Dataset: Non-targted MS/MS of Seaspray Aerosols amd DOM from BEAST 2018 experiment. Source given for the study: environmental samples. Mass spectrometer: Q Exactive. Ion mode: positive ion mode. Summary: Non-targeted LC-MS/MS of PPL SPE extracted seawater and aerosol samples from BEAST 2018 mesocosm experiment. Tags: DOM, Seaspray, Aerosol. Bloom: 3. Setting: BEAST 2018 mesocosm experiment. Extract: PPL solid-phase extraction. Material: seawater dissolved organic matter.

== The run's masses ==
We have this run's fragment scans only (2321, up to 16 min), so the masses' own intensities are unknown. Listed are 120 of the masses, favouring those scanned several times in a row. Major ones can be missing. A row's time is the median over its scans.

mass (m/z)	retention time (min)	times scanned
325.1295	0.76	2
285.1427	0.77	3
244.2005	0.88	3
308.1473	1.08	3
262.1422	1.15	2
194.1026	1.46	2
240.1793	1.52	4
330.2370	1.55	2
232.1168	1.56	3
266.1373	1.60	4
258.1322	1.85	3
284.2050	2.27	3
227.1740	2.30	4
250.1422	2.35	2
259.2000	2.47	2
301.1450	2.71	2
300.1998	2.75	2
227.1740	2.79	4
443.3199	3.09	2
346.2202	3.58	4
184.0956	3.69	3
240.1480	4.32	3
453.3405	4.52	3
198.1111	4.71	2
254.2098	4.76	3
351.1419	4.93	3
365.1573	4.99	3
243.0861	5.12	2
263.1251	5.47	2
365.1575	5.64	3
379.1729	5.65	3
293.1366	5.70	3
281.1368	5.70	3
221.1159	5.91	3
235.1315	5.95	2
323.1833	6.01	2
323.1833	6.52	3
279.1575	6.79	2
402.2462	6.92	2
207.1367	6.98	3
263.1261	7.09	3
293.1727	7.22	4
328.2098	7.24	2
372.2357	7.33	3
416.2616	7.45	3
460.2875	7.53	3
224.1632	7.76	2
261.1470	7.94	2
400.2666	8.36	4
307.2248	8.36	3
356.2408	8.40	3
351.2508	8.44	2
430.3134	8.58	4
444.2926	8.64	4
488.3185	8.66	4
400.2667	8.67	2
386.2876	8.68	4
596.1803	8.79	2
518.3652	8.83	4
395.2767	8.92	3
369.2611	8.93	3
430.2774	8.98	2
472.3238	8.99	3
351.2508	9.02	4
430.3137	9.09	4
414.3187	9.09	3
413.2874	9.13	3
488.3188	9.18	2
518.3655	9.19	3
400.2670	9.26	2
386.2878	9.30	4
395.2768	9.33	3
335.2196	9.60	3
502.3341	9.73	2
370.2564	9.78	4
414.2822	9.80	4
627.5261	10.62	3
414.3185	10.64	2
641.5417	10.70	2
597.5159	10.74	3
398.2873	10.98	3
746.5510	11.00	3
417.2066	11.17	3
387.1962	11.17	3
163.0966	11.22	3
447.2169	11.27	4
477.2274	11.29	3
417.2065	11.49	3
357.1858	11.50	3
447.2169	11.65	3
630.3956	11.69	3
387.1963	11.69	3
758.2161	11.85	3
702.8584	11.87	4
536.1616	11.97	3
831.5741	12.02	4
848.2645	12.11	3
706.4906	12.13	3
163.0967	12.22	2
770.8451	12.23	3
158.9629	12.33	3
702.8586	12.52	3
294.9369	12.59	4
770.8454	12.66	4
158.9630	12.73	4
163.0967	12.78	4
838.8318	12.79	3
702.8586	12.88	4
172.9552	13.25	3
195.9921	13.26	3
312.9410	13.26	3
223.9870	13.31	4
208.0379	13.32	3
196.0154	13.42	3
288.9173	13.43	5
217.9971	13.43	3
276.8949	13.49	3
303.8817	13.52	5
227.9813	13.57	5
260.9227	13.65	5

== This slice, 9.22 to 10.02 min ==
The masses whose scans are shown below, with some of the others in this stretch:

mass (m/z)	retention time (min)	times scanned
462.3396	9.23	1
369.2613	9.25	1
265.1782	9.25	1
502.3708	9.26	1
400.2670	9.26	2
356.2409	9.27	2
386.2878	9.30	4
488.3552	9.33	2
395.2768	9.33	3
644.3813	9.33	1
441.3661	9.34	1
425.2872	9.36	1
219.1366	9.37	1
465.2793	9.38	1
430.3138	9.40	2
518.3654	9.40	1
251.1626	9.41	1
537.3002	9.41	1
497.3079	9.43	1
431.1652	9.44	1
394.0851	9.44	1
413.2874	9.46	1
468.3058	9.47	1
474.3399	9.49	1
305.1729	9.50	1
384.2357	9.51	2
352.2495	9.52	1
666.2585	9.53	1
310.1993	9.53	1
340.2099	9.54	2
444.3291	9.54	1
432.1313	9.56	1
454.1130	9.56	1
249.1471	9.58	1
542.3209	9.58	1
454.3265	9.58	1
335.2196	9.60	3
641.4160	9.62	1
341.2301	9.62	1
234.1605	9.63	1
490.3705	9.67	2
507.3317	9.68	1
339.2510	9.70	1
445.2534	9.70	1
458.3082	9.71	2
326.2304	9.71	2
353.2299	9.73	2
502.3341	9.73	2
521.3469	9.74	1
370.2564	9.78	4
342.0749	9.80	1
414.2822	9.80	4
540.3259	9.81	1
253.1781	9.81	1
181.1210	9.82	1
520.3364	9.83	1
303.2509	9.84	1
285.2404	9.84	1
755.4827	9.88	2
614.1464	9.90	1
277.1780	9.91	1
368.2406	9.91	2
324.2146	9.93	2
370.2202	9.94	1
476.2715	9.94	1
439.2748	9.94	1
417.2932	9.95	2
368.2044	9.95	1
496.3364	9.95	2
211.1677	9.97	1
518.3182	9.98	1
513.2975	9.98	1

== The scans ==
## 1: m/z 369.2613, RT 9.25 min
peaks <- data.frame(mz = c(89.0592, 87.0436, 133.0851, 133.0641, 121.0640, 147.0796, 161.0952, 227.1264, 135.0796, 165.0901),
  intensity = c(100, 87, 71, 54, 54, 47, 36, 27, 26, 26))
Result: C21H37O5+; most likely C21H36O5 as [M+H]+. No structure assigned.
Assigned peaks: m/z 87.0436 C4H7O2+ | m/z 121.0640 C8H9O+ | m/z 133.0641 C9H9O+ | m/z 135.0796 C9H11O+ | m/z 147.0796 C10H11O+ | m/z 161.0952 C11H13O+ | m/z 165.0901 C10H13O2+ | m/z 227.1264 C12H19O4+ loss of C9H18O

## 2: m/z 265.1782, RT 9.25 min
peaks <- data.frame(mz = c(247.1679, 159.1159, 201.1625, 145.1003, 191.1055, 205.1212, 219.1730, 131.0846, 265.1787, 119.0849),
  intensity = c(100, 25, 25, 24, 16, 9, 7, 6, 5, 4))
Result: C16H25O3+; most likely C16H24O3 as [M+H]+. No structure assigned.
Assigned peaks: m/z 131.0846 C10H11+ loss of C6H14O3 | m/z 145.1003 C11H13+ loss of C5H12O3 | m/z 159.1159 C12H15+ loss of C4H10O3 | m/z 191.1055 C12H15O2+ loss of C4H10O | m/z 201.1625 C15H21+ loss of CH2O2 + H2O | m/z 205.1212 C13H17O2+ loss of C3H8O | m/z 219.1730 C15H23O+ loss of CH2O2 | m/z 247.1679 C16H23O2+ loss of H2O | m/z 265.1787 C16H25O3+ (precursor)

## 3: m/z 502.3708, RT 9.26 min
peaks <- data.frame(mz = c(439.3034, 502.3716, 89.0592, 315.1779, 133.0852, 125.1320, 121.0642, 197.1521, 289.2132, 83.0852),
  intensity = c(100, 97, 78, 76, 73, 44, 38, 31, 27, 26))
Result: C27H52NO7+; most likely C27H48O7 as [M+NH4]+. No structure assigned.
Assigned peaks: m/z 83.0852 C6H11+ | m/z 121.0642 C8H9O+ | m/z 125.1320 C9H17+ | m/z 197.1521 C12H21O2+ | m/z 315.1779 C16H27O6+ loss of C11H25NO | m/z 439.3034 C25H43O6+ | m/z 502.3716 C27H52NO7+ (precursor)

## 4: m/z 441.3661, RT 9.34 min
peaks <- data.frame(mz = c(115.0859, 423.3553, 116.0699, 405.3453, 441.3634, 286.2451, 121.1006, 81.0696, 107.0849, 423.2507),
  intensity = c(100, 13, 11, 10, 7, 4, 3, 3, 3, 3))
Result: C25H49N2O4+; most likely C25H48N2O4 as [M+H]+. No structure assigned. Class: Carboxylic acids and derivatives.
Assigned peaks: m/z 115.0859 C5H11N2O+ | m/z 116.0699 C5H10NO2+ | m/z 405.3453 C25H45N2O2+ loss of 2 H2O | m/z 423.3553 C25H47N2O3+ loss of H2O | m/z 441.3634 C25H49N2O4+ (precursor)

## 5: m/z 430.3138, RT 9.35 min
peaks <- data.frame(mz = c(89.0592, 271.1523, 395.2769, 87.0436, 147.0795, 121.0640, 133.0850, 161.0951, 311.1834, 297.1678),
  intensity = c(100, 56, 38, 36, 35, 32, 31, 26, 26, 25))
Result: C23H44NO6+; most likely C23H40O6 as [M+NH4]+. No structure assigned.
Assigned peaks: m/z 87.0436 C4H7O2+ | m/z 121.0640 C8H9O+ | m/z 147.0795 C10H11O+ | m/z 161.0951 C11H13O+ | m/z 271.1523 C14H23O5+ loss of C9H21NO | m/z 395.2769 C23H39O5+ loss of H2O + NH3

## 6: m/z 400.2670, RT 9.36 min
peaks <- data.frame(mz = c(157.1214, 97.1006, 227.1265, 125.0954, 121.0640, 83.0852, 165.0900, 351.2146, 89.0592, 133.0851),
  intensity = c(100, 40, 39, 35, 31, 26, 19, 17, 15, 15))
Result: C21H38NO6+; most likely C21H34O6 as [M+NH4]+. No structure assigned.
Assigned peaks: m/z 83.0852 C6H11+ | m/z 97.1006 C7H13+ | m/z 121.0640 C8H9O+ | m/z 125.0954 C8H13O+ | m/z 157.1214 C9H17O2+ | m/z 165.0900 C10H13O2+ | m/z 227.1265 C12H19O4+ loss of C9H19NO2 | m/z 351.2146 C20H31O5+

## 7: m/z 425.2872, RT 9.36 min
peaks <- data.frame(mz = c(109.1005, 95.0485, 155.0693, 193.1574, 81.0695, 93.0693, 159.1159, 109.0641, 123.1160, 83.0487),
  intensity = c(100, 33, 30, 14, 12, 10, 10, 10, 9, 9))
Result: Ion formula C24H41O6+; adduct and structure open.
Assigned peaks: m/z 81.0695 C6H9+ | m/z 83.0487 C5H7O+ | m/z 93.0693 C7H9+ | m/z 95.0485 C6H7O+ | m/z 109.0641 C7H9O+ | m/z 109.1005 C8H13+ | m/z 123.1160 C9H15+ | m/z 155.0693 C8H11O3+ | m/z 159.1159 C12H15+ | m/z 193.1574 C13H21O+

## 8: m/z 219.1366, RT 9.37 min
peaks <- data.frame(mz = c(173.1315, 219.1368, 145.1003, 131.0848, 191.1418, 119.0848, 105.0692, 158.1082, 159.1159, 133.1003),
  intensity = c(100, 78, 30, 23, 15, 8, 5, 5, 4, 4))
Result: Ion formula C14H19O2+; adduct and structure open.
Assigned peaks: m/z 105.0692 C8H9+ loss of C6H10O2 | m/z 119.0848 C9H11+ loss of C5H8O2 | m/z 131.0848 C10H11+ loss of C4H8O2 | m/z 133.1003 C10H13+ loss of C4H6O2 | m/z 145.1003 C11H13+ loss of C3H6O2 | m/z 159.1159 C12H15+ loss of C2H4O2 | m/z 173.1315 C13H17+ loss of CH2O2 | m/z 191.1418 C13H19O+ loss of CO | m/z 219.1368 C14H19O2+ (precursor)

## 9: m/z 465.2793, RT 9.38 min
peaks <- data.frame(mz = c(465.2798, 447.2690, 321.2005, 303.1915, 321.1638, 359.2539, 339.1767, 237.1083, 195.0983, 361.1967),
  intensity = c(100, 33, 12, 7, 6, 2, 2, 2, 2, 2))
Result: C24H42NaO7+; most likely C24H42O7 as [M+Na]+. No structure assigned.
Assigned peaks: m/z 195.0983 C9H16NaO3+ | m/z 237.1083 C11H18NaO4+ | m/z 303.1915 C17H28NaO3+ loss of C7H14O4 | m/z 321.2005 C17H30NaO4+ loss of C7H12O3 | m/z 359.2539 C21H36NaO3+ loss of C3H6O4 | m/z 361.1967 C19H30NaO5+ loss of C5H12O2 | m/z 447.2690 C24H40NaO6+ loss of H2O | m/z 465.2798 C24H42NaO7+ (precursor)

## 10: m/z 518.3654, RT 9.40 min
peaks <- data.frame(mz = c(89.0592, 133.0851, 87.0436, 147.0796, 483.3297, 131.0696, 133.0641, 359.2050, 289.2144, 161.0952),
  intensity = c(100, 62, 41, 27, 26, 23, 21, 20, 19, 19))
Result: C27H52NO8+; most likely C27H48O8 as [M+NH4]+. No structure assigned.
Assigned peaks: m/z 87.0436 C4H7O2+ | m/z 131.0696 C6H11O3+ | m/z 133.0641 C9H9O+ | m/z 147.0796 C10H11O+ | m/z 161.0952 C11H13O+ | m/z 359.2050 C18H31O7+ loss of C9H21NO | m/z 483.3297 C27H47O7+ loss of H2O + NH3

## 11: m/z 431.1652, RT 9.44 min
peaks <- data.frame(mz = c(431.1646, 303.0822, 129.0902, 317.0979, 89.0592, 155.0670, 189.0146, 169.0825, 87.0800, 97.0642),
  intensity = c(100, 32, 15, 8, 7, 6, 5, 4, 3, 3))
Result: C21H28NaO8+; most likely C21H28O8 as [M+Na]+. No structure assigned.
Assigned peaks: m/z 87.0800 C5H11O+ | m/z 89.0592 C4H9O2+ | m/z 97.0642 C6H9O+ | m/z 129.0902 C7H13O2+ | m/z 155.0670 C6H12NaO3+ | m/z 169.0825 C7H14NaO3+ | m/z 189.0146 C8H6NaO4+ | m/z 303.0822 C14H16NaO6+ loss of C7H12O2 | m/z 317.0979 C15H18NaO6+ loss of C6H10O2 | m/z 431.1646 C21H28NaO8+ (precursor)

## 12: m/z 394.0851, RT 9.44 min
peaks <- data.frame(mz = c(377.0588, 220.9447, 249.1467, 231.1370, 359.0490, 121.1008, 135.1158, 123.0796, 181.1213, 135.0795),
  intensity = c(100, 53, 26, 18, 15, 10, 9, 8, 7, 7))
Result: Mass differences fit NH3 to 377.0588, H2O + NH3 to 359.0490. Formula candidates: C12H22NNaO10P+ 0.83; C19H21ClNO4S+ 0.13. The first would be C12H22NO10P as [M+Na]+. Assuming C12H22NNaO10P+: assigned product ions: 377.0588 C12H19NaO10P+, 220.9447 C3H3NaO8P+, 181.1213 C11H17O2+, 135.1158 C10H15+, 135.0795 C9H11O+, 123.0796 C8H11O+, 121.1008 C9H13+. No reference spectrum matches.

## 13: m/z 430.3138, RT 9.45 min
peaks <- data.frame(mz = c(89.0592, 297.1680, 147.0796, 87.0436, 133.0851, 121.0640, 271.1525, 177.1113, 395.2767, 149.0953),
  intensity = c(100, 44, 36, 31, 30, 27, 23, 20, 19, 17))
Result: C23H44NO6+; most likely C23H40O6 as [M+NH4]+. No structure assigned.
Assigned peaks: m/z 87.0436 C4H7O2+ | m/z 121.0640 C8H9O+ | m/z 147.0796 C10H11O+ | m/z 149.0953 C10H13O+ | m/z 271.1525 C14H23O5+ loss of C9H21NO | m/z 395.2767 C23H39O5+ loss of H2O + NH3

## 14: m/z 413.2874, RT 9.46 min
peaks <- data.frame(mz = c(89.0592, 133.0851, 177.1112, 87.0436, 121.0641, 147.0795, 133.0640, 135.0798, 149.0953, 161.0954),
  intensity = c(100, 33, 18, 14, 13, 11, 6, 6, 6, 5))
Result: Comes out with scan 5, and the two masses fit one molecule, C23H40O6, as [M+NH4]+ there and [M+H]+ here. So this ion is probably C23H41O6+.
Assigned peaks: m/z 87.0436 C4H7O2+ | m/z 121.0641 C8H9O+ | m/z 133.0640 C9H9O+ | m/z 135.0798 C9H11O+ | m/z 147.0795 C10H11O+ | m/z 149.0953 C10H13O+ | m/z 161.0954 C11H13O+

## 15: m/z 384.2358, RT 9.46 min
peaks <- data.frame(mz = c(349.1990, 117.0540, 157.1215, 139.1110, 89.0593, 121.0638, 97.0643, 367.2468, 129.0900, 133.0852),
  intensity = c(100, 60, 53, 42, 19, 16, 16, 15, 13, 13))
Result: C20H34NO6+; most likely C20H30O6 as [M+NH4]+. No structure assigned.
Assigned peaks: m/z 89.0593 C4H9O2+ | m/z 97.0643 C6H9O+ | m/z 117.0540 C5H9O3+ | m/z 121.0638 C8H9O+ | m/z 129.0900 C7H13O2+ | m/z 133.0852 C6H13O3+ | m/z 139.1110 C9H15O+ | m/z 157.1215 C9H17O2+ | m/z 349.1990 C20H29O5+ loss of H2O + NH3

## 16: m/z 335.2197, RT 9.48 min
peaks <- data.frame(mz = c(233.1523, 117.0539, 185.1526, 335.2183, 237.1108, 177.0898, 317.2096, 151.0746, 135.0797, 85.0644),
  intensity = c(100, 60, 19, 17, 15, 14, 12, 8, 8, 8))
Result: Ion formula C20H31O4+; adduct and structure open.
Assigned peaks: m/z 85.0644 C5H9O+ | m/z 117.0539 C5H9O3+ | m/z 135.0797 C9H11O+ | m/z 151.0746 C9H11O2+ loss of C11H20O2 | m/z 177.0898 C11H13O2+ loss of C9H18O2 | m/z 185.1526 C11H21O2+ loss of C9H10O2 | m/z 233.1523 C15H21O2+ loss of C5H10O2 | m/z 237.1108 C13H17O4+ loss of C7H14 | m/z 317.2096 C20H29O3+ loss of H2O | m/z 335.2183 C20H31O4+ (precursor)

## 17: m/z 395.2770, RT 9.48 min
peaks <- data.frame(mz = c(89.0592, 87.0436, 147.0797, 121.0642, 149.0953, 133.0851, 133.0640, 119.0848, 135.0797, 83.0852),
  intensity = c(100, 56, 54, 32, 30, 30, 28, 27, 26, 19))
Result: Appears at about the same time as scan 5, and the two masses fit one molecule, C23H40O6, as [M+NH4]+ there and [M+H-H2O]+ here. That would make the ion C23H39O5+.
Assigned peaks: m/z 83.0852 C6H11+ | m/z 87.0436 C4H7O2+ | m/z 119.0848 C9H11+ | m/z 121.0642 C8H9O+ | m/z 133.0640 C9H9O+ | m/z 135.0797 C9H11O+ | m/z 147.0797 C10H11O+ | m/z 149.0953 C10H13O+

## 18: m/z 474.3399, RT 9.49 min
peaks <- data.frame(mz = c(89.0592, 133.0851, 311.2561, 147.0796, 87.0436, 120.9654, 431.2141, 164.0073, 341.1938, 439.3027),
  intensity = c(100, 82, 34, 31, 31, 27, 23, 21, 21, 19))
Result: C25H48NO7+; most likely C25H44O7 as [M+NH4]+. No structure assigned. Class: Benzene and substituted derivatives.
Assigned peaks: m/z 87.0436 C4H7O2+ | m/z 147.0796 C10H11O+ | m/z 311.2561 C19H35O3+ loss of C6H13NO4 | m/z 439.3027 C25H43O6+ loss of H2O + NH3

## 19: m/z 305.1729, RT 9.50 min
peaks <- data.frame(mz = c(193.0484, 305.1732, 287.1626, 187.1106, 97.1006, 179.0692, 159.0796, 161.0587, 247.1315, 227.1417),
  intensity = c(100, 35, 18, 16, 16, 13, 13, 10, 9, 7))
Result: Ion formula C18H25O4+; adduct and structure open.
Assigned peaks: m/z 97.1006 C7H13+ | m/z 159.0796 C11H11O+ loss of C7H14O3 | m/z 161.0587 C10H9O2+ loss of C8H16O2 | m/z 179.0692 C10H11O3+ loss of C8H14O | m/z 187.1106 C13H15O+ loss of C5H10O3 | m/z 193.0484 C10H9O4+ loss of C8H16 | m/z 227.1417 C16H19O+ loss of C2H6O3 | m/z 247.1315 C15H19O3+ loss of C3H6O | m/z 287.1626 C18H23O3+ loss of H2O | m/z 305.1732 C18H25O4+ (precursor)

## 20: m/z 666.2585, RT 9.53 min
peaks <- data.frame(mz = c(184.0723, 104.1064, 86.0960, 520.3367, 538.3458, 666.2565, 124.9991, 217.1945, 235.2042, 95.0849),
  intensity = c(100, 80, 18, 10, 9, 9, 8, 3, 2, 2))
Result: By mass alone: 104.1064 C5H14NO+, 86.0960 C5H12N+. Commonly read as 104.1064 (choline), though other structures fit. Formula: undetermined. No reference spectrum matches.

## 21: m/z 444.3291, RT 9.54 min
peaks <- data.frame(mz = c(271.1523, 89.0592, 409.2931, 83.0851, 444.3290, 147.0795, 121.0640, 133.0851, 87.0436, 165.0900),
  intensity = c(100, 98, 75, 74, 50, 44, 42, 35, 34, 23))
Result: Tentatively CCCCCCCCc1ccc(OCCOCCOCCOCCOCCO)cc1 or a related isomer (C24H42O6, [M+NH4]+). Class: Phenol ethers.
Assigned peaks: m/z 83.0851 C6H11+ | m/z 87.0436 C4H7O2+ | m/z 121.0640 C8H9O+ | m/z 147.0795 C10H11O+ | m/z 165.0900 C10H13O2+ | m/z 271.1523 C14H23O5+ loss of C10H23NO | m/z 409.2931 C24H41O5+ loss of H2O + NH3 | m/z 444.3290 C24H46NO6+ (precursor)

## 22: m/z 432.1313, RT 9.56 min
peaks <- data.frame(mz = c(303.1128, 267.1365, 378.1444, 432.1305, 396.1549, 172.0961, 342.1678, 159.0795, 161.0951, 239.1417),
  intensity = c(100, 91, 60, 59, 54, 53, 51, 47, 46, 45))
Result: Tentative composition C20H28Cl2NO5+.
Assigned peaks: m/z 159.0795 C11H11O+ | m/z 161.0951 C11H13O+ | m/z 172.0961 C8H14NO3+ | m/z 239.1417 C17H19O+ | m/z 267.1365 C18H19O2+ | m/z 303.1128 C18H20ClO2+ | m/z 378.1444 C20H25ClNO4+ | m/z 396.1549 C20H27ClNO5+ loss of HCl | m/z 432.1305 C20H28Cl2NO5+ (precursor)

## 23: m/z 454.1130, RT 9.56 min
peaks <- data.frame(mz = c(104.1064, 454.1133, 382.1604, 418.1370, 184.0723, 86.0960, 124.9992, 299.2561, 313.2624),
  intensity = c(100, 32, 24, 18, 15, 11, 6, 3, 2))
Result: Tentative composition C20H27Cl2NNaO5+. This ion alone may not settle the call.
Assigned peaks: m/z 86.0960 C5H12N+ | m/z 104.1064 C5H14NO+ | m/z 418.1370 C20H26ClNNaO5+ loss of HCl | m/z 454.1133 C20H27Cl2NNaO5+ (precursor)

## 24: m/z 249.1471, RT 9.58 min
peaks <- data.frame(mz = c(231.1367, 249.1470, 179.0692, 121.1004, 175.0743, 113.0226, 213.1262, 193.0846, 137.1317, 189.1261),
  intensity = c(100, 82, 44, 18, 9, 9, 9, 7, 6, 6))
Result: C15H21O3+; most likely C15H20O3 as [M+H]+. No structure assigned.
Assigned peaks: m/z 113.0226 C5H5O3+ loss of C10H16 | m/z 121.1004 C9H13+ loss of C6H8O3 | m/z 137.1317 C10H17+ loss of C5H4O3 | m/z 175.0743 C11H11O2+ loss of C4H10O | m/z 179.0692 C10H11O3+ loss of C5H10 | m/z 189.1261 C13H17O+ loss of C2H4O2 | m/z 193.0846 C11H13O3+ loss of C4H8 | m/z 213.1262 C15H17O+ loss of 2 H2O | m/z 231.1367 C15H19O2+ loss of H2O | m/z 249.1470 C15H21O3+ (precursor)

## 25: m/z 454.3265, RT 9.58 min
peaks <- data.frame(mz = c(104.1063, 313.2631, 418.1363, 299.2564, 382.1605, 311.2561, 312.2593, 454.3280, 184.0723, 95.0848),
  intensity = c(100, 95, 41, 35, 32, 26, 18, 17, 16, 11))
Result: Likely the lipid LPC O-14:0 (C22H48NO6P, [M+H]+).
Assigned peaks: m/z 95.0848 C7H11+ | m/z 104.1063 C5H14NO+ | m/z 184.0723 C5H15NO4P+ | m/z 299.2564 C18H35O3+ | m/z 311.2561 C19H35O3+ | m/z 454.3280 C22H49NO6P+ (precursor)

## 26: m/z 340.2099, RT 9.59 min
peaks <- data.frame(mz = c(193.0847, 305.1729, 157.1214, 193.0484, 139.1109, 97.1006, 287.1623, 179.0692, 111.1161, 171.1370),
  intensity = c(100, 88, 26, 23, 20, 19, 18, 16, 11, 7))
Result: C18H30NO5+; most likely C18H26O5 as [M+NH4]+. No structure assigned.
Assigned peaks: m/z 97.1006 C7H13+ | m/z 111.1161 C8H15+ | m/z 139.1109 C9H15O+ | m/z 157.1214 C9H17O2+ loss of C9H13NO3 | m/z 171.1370 C10H19O2+ loss of C8H11NO3 | m/z 179.0692 C10H11O3+ loss of C8H19NO2 | m/z 193.0847 C11H13O3+ loss of C7H17NO2 | m/z 287.1623 C18H23O3+ loss of 2 H2O + NH3 | m/z 305.1729 C18H25O4+ loss of H2O + NH3

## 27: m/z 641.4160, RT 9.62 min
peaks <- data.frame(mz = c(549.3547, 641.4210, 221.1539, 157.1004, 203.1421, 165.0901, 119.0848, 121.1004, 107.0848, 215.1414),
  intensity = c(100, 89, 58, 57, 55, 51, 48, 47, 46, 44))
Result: By mass alone: 165.0901 C10H13O2+, 157.1004 C12H13+, 121.1004 C9H13+, 119.0848 C9H11+, 107.0848 C8H11+. Formula: undetermined. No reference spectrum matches.

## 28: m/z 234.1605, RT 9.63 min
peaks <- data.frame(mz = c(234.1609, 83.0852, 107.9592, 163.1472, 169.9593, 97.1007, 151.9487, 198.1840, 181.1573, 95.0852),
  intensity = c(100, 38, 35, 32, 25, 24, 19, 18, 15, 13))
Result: Tentatively 12-chlorododecanamide, NC(=O)CCCCCCCCCCCCl or a related isomer (C12H24ClNO, [M+H]+).
Assigned peaks: m/z 83.0852 C6H11+ loss of C6H14ClNO | m/z 95.0852 C7H11+ | m/z 97.1007 C7H13+ loss of C5H12ClNO | m/z 198.1840 C12H24NO+ loss of HCl | m/z 234.1609 C12H25ClNO+ (precursor)

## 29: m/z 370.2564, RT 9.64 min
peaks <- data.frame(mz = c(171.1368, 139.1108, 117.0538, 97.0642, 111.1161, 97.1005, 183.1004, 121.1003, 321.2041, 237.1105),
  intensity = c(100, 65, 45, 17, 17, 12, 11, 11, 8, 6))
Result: C20H36NO5+; most likely C20H32O5 as [M+NH4]+. No structure assigned.
Assigned peaks: m/z 97.0642 C6H9O+ | m/z 97.1005 C7H13+ | m/z 111.1161 C8H15+ | m/z 117.0538 C5H9O3+ | m/z 121.1003 C9H13+ | m/z 139.1108 C9H15O+ | m/z 171.1368 C10H19O2+ loss of C10H17NO3 | m/z 183.1004 C10H15O3+ loss of C10H21NO2 | m/z 321.2041 C19H29O4+

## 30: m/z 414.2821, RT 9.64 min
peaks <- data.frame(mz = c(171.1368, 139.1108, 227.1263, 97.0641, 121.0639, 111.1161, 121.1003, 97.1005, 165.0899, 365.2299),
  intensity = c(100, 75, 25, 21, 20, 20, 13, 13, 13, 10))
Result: C22H40NO6+; most likely C22H36O6 as [M+NH4]+. No structure assigned.
Assigned peaks: m/z 97.0641 C6H9O+ | m/z 97.1005 C7H13+ | m/z 111.1161 C8H15+ | m/z 121.0639 C8H9O+ | m/z 121.1003 C9H13+ | m/z 139.1108 C9H15O+ | m/z 165.0899 C10H13O2+ | m/z 171.1368 C10H19O2+ | m/z 227.1263 C12H19O4+ loss of C10H21NO2 | m/z 365.2299 C21H33O5+

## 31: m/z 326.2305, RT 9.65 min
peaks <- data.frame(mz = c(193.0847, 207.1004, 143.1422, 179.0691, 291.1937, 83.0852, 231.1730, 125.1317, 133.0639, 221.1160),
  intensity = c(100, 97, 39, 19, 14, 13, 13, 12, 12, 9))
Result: C18H32NO4+; most likely C18H28O4 as [M+NH4]+. No structure assigned. Some main peaks are unassigned, so the spectrum may be mixed.

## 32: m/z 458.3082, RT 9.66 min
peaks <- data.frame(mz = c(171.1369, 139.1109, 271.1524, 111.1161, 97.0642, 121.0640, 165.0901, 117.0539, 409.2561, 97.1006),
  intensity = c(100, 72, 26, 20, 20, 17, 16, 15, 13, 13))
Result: C24H44NO7+; most likely C24H40O7 as [M+NH4]+. No structure assigned.
Assigned peaks: m/z 97.0642 C6H9O+ | m/z 97.1006 C7H13+ | m/z 111.1161 C8H15+ | m/z 117.0539 C5H9O3+ | m/z 121.0640 C8H9O+ | m/z 139.1109 C9H15O+ | m/z 165.0901 C10H13O2+ | m/z 171.1369 C10H19O2+ | m/z 271.1524 C14H23O5+ loss of C10H21NO2 | m/z 409.2561 C23H37O6+

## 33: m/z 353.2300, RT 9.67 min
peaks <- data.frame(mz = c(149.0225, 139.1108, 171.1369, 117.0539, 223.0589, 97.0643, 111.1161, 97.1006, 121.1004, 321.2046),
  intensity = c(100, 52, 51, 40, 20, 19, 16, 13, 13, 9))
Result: C20H33O5+; most likely C20H32O5 as [M+H]+. No structure assigned.
Assigned peaks: m/z 97.0643 C6H9O+ | m/z 97.1006 C7H13+ | m/z 111.1161 C8H15+ | m/z 117.0539 C5H9O3+ | m/z 121.1004 C9H13+ | m/z 139.1108 C9H15O+ | m/z 149.0225 C8H5O3+ | m/z 171.1369 C10H19O2+ loss of C10H14O3 | m/z 321.2046 C19H29O4+ loss of CH4O

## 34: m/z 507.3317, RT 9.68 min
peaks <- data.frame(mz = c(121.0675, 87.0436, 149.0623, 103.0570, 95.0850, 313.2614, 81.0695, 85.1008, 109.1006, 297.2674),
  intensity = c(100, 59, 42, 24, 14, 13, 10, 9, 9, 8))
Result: By mass alone: 109.1006 C8H13+, 95.0850 C7H11+, 87.0436 C4H7O2+, 85.1008 C6H13+, 81.0695 C6H9+. Formula candidates: C26H51O7S+ 0.48. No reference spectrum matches.

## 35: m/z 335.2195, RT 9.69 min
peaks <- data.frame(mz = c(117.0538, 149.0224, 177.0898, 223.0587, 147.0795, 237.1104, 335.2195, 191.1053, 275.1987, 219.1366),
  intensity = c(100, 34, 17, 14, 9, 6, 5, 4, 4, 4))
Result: Ion formula C20H31O4+; adduct and structure open.
Assigned peaks: m/z 117.0538 C5H9O3+ | m/z 147.0795 C10H11O+ loss of C10H20O3 | m/z 149.0224 C8H5O3+ loss of C12H26O | m/z 177.0898 C11H13O2+ loss of C9H18O2 | m/z 237.1104 C13H17O4+ loss of C7H14 | m/z 335.2195 C20H31O4+ (precursor)

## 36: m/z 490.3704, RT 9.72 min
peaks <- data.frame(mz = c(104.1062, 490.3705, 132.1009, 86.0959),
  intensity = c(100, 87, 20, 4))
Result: Likely LDGCC 16:0, CCCCCCCCCCCCCCCC(=O)OCC(O)COC(OCC[N+](C)(C)C)C(=O)[O-] or a close isomer (C26H51NO7, [M+H]+).
Assigned peaks: m/z 104.1062 C5H14NO+ | m/z 132.1009 C6H14NO2+ | m/z 490.3705 C26H52NO7+ (precursor)

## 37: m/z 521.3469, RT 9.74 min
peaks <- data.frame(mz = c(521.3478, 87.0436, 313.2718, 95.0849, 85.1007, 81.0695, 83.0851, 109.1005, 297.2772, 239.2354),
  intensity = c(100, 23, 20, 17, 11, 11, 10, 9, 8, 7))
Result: By mass alone: 109.1005 C8H13+, 95.0849 C7H11+, 87.0436 C4H7O2+, 85.1007 C6H13+, 83.0851 C6H11+, 81.0695 C6H9+. Formula candidates: C27H53O7S+ 0.21. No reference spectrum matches.

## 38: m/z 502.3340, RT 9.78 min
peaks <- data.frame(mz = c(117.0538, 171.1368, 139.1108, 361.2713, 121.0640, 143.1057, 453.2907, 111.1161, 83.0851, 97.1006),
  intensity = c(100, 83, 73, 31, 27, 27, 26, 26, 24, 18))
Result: C26H48NO8+; most likely C26H44O8 as [M+NH4]+. No structure assigned.
Assigned peaks: m/z 83.0851 C6H11+ | m/z 97.1006 C7H13+ | m/z 111.1161 C8H15+ | m/z 117.0538 C5H9O3+ | m/z 121.0640 C8H9O+ | m/z 139.1108 C9H15O+ | m/z 143.1057 C8H15O2+ | m/z 171.1368 C10H19O2+ | m/z 361.2713 C23H37O3+

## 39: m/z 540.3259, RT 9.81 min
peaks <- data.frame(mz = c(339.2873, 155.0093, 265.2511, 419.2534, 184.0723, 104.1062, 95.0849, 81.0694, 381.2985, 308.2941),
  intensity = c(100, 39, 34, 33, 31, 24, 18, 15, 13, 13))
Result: Tentative composition C25H51NO9P+.
Assigned peaks: m/z 81.0694 C6H9+ | m/z 95.0849 C7H11+ | m/z 104.1062 C5H14NO+ | m/z 155.0093 C3H8O5P+ | m/z 184.0723 C5H15NO4P+ | m/z 265.2511 C18H33O+ | m/z 339.2873 C21H39O3+ | m/z 381.2985 C23H41O4+ | m/z 419.2534 C21H40O6P+ loss of C4H11NO3

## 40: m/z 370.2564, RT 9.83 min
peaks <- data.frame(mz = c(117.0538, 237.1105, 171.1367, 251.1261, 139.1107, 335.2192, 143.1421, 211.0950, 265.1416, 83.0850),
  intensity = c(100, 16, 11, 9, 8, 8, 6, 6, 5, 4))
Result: C20H36NO5+; most likely C20H32O5 as [M+NH4]+. No structure assigned.
Assigned peaks: m/z 117.0538 C5H9O3+ | m/z 139.1107 C9H15O+ | m/z 143.1421 C9H19O+ | m/z 171.1367 C10H19O2+ loss of C10H17NO3 | m/z 211.0950 C11H15O4+ loss of C9H21NO | m/z 335.2192 C20H31O4+ loss of H2O + NH3

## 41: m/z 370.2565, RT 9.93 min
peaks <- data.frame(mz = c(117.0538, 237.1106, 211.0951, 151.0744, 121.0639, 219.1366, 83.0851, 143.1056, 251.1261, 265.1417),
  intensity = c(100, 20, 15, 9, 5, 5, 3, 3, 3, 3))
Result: C20H36NO5+; most likely C20H32O5 as [M+NH4]+. No structure assigned.
Assigned peaks: m/z 117.0538 C5H9O3+ | m/z 121.0639 C8H9O+ | m/z 151.0744 C9H11O2+ | m/z 211.0951 C11H15O4+ loss of C9H21NO

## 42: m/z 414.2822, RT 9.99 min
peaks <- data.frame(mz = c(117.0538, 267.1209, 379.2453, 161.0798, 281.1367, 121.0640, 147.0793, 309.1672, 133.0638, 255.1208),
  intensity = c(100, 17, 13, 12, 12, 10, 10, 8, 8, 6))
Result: C22H40NO6+; most likely C22H36O6 as [M+NH4]+. No structure assigned.
Assigned peaks: m/z 117.0538 C5H9O3+ | m/z 121.0640 C8H9O+ | m/z 133.0638 C9H9O+ | m/z 147.0793 C10H11O+ | m/z 161.0798 C7H13O4+ | m/z 255.1208 C13H19O5+ loss of C9H21NO | m/z 379.2453 C22H35O5+ loss of H2O + NH3

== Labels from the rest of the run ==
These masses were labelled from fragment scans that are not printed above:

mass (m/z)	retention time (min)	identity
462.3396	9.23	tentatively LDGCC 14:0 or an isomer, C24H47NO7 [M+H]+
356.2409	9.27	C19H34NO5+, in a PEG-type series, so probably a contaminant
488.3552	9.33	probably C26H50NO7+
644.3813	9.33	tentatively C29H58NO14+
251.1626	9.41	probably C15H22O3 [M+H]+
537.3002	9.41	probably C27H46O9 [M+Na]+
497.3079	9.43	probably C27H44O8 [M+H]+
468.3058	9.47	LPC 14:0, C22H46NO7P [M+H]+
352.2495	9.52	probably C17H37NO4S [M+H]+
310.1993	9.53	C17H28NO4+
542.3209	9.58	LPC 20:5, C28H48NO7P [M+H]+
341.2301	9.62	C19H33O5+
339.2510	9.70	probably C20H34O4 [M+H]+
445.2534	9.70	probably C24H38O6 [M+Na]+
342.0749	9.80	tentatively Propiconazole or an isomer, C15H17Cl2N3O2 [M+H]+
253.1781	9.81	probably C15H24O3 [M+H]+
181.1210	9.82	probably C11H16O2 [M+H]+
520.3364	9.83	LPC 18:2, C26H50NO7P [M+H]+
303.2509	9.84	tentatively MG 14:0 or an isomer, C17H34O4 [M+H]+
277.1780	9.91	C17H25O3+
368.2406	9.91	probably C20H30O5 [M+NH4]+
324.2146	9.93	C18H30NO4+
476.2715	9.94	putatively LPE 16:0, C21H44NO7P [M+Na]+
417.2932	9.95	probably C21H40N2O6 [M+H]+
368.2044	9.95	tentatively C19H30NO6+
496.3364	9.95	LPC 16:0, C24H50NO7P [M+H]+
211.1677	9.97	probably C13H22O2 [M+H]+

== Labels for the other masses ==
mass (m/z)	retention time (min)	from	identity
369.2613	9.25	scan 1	probably C21H36O5 [M+H]+
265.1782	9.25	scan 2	probably C16H24O3 [M+H]+
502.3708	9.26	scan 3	probably C27H48O7 [M+NH4]+
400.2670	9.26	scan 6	probably C21H34O6 [M+NH4]+, in a PEG-type series, so probably a contaminant
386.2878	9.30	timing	probably [M+NH4]+ of the molecule that gives 369.2613 (C21H36O5)
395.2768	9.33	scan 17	C23H39O5+
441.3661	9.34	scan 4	probably C25H48N2O4 [M+H]+
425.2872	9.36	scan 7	C24H41O6+
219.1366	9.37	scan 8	C14H19O2+
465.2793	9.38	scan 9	probably C24H42O7 [M+Na]+
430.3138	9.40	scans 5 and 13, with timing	probably [M+NH4]+ of the molecule that gives 413.2874 (C23H40O6)
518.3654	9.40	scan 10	probably C27H48O8 [M+NH4]+
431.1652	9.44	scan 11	probably C21H28O8 [M+Na]+
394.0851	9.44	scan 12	unlabelled
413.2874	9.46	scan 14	probably C23H40O6 [M+H]+
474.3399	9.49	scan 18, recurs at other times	probably C25H44O7 [M+NH4]+ (perhaps background, or a peak's tail)
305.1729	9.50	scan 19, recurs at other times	C18H25O4+ (perhaps background, or a peak's tail)
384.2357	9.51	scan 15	probably C20H30O6 [M+NH4]+
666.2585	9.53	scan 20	unlabelled
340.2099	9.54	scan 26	probably C18H26O5 [M+NH4]+
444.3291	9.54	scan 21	tentatively CCCCCCCCc1ccc(OCCOCCOCCOCCOCCO)cc1 or an isomer, C24H42O6 [M+NH4]+, usually a lab contaminant
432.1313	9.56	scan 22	tentatively C20H28Cl2NO5+
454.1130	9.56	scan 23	tentatively C20H27Cl2NNaO5+
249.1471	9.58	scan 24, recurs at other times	probably C15H20O3 [M+H]+ (perhaps background, or a peak's tail)
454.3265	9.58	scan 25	likely LPC O-14:0, C22H48NO6P [M+H]+
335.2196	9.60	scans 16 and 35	C20H31O4+
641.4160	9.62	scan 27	unlabelled
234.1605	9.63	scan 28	tentatively 12-chlorododecanamide or an isomer, C12H24ClNO [M+H]+
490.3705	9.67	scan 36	likely LDGCC 16:0 or an isomer, C26H51NO7 [M+H]+
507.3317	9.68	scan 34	unlabelled
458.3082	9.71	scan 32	probably C24H40O7 [M+NH4]+, in a PEG-type series, so probably a contaminant
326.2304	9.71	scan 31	probably C18H28O4 [M+NH4]+ (the spectrum may be mixed), in a PEG-type series, so probably a contaminant
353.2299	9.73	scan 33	probably C20H32O5 [M+H]+
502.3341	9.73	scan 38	probably C26H44O8 [M+NH4]+, in a PEG-type series, so probably a contaminant
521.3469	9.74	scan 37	unlabelled
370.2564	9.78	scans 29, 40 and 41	probably C20H32O5 [M+NH4]+, in a PEG-type series, so probably a contaminant
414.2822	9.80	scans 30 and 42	probably C22H36O6 [M+NH4]+, in a PEG-type series, so probably a contaminant
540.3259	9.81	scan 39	tentatively C25H51NO9P+
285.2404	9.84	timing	probably [M+H-H2O]+ of the molecule that gives 303.2509 (tentatively MG 14:0 or an isomer)
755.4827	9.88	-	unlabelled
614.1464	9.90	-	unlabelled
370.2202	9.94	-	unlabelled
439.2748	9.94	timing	probably [M+Na]+ of the molecule that gives 417.2932 (C21H40N2O6)
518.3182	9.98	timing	probably [M+Na]+ of the molecule that gives 496.3364 (LPC 16:0)
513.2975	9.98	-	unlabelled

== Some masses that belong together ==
- At 9.25 min, 2 masses probably come from one molecule, C21H36O5: 369.2613 [M+H]+ and 386.2878 [M+NH4]+.
- At 9.46 min, 2 masses probably come from one molecule, C23H40O6: 413.2874 [M+H]+ and 430.3138 [M+NH4]+.
- At 9.84 min, 2 masses probably come from one molecule, tentatively MG 14:0 or an isomer (C17H34O4): 303.2509 [M+H]+ and 285.2404 [M+H-H2O]+.
- At 9.95 min, 2 masses probably come from one molecule, C21H40N2O6: 417.2932 [M+H]+ and 439.2748 [M+Na]+.
- At 9.95 min, 2 masses probably come from one molecule, LPC 16:0 (C24H50NO7P): 496.3364 [M+H]+ and 518.3182 [M+Na]+.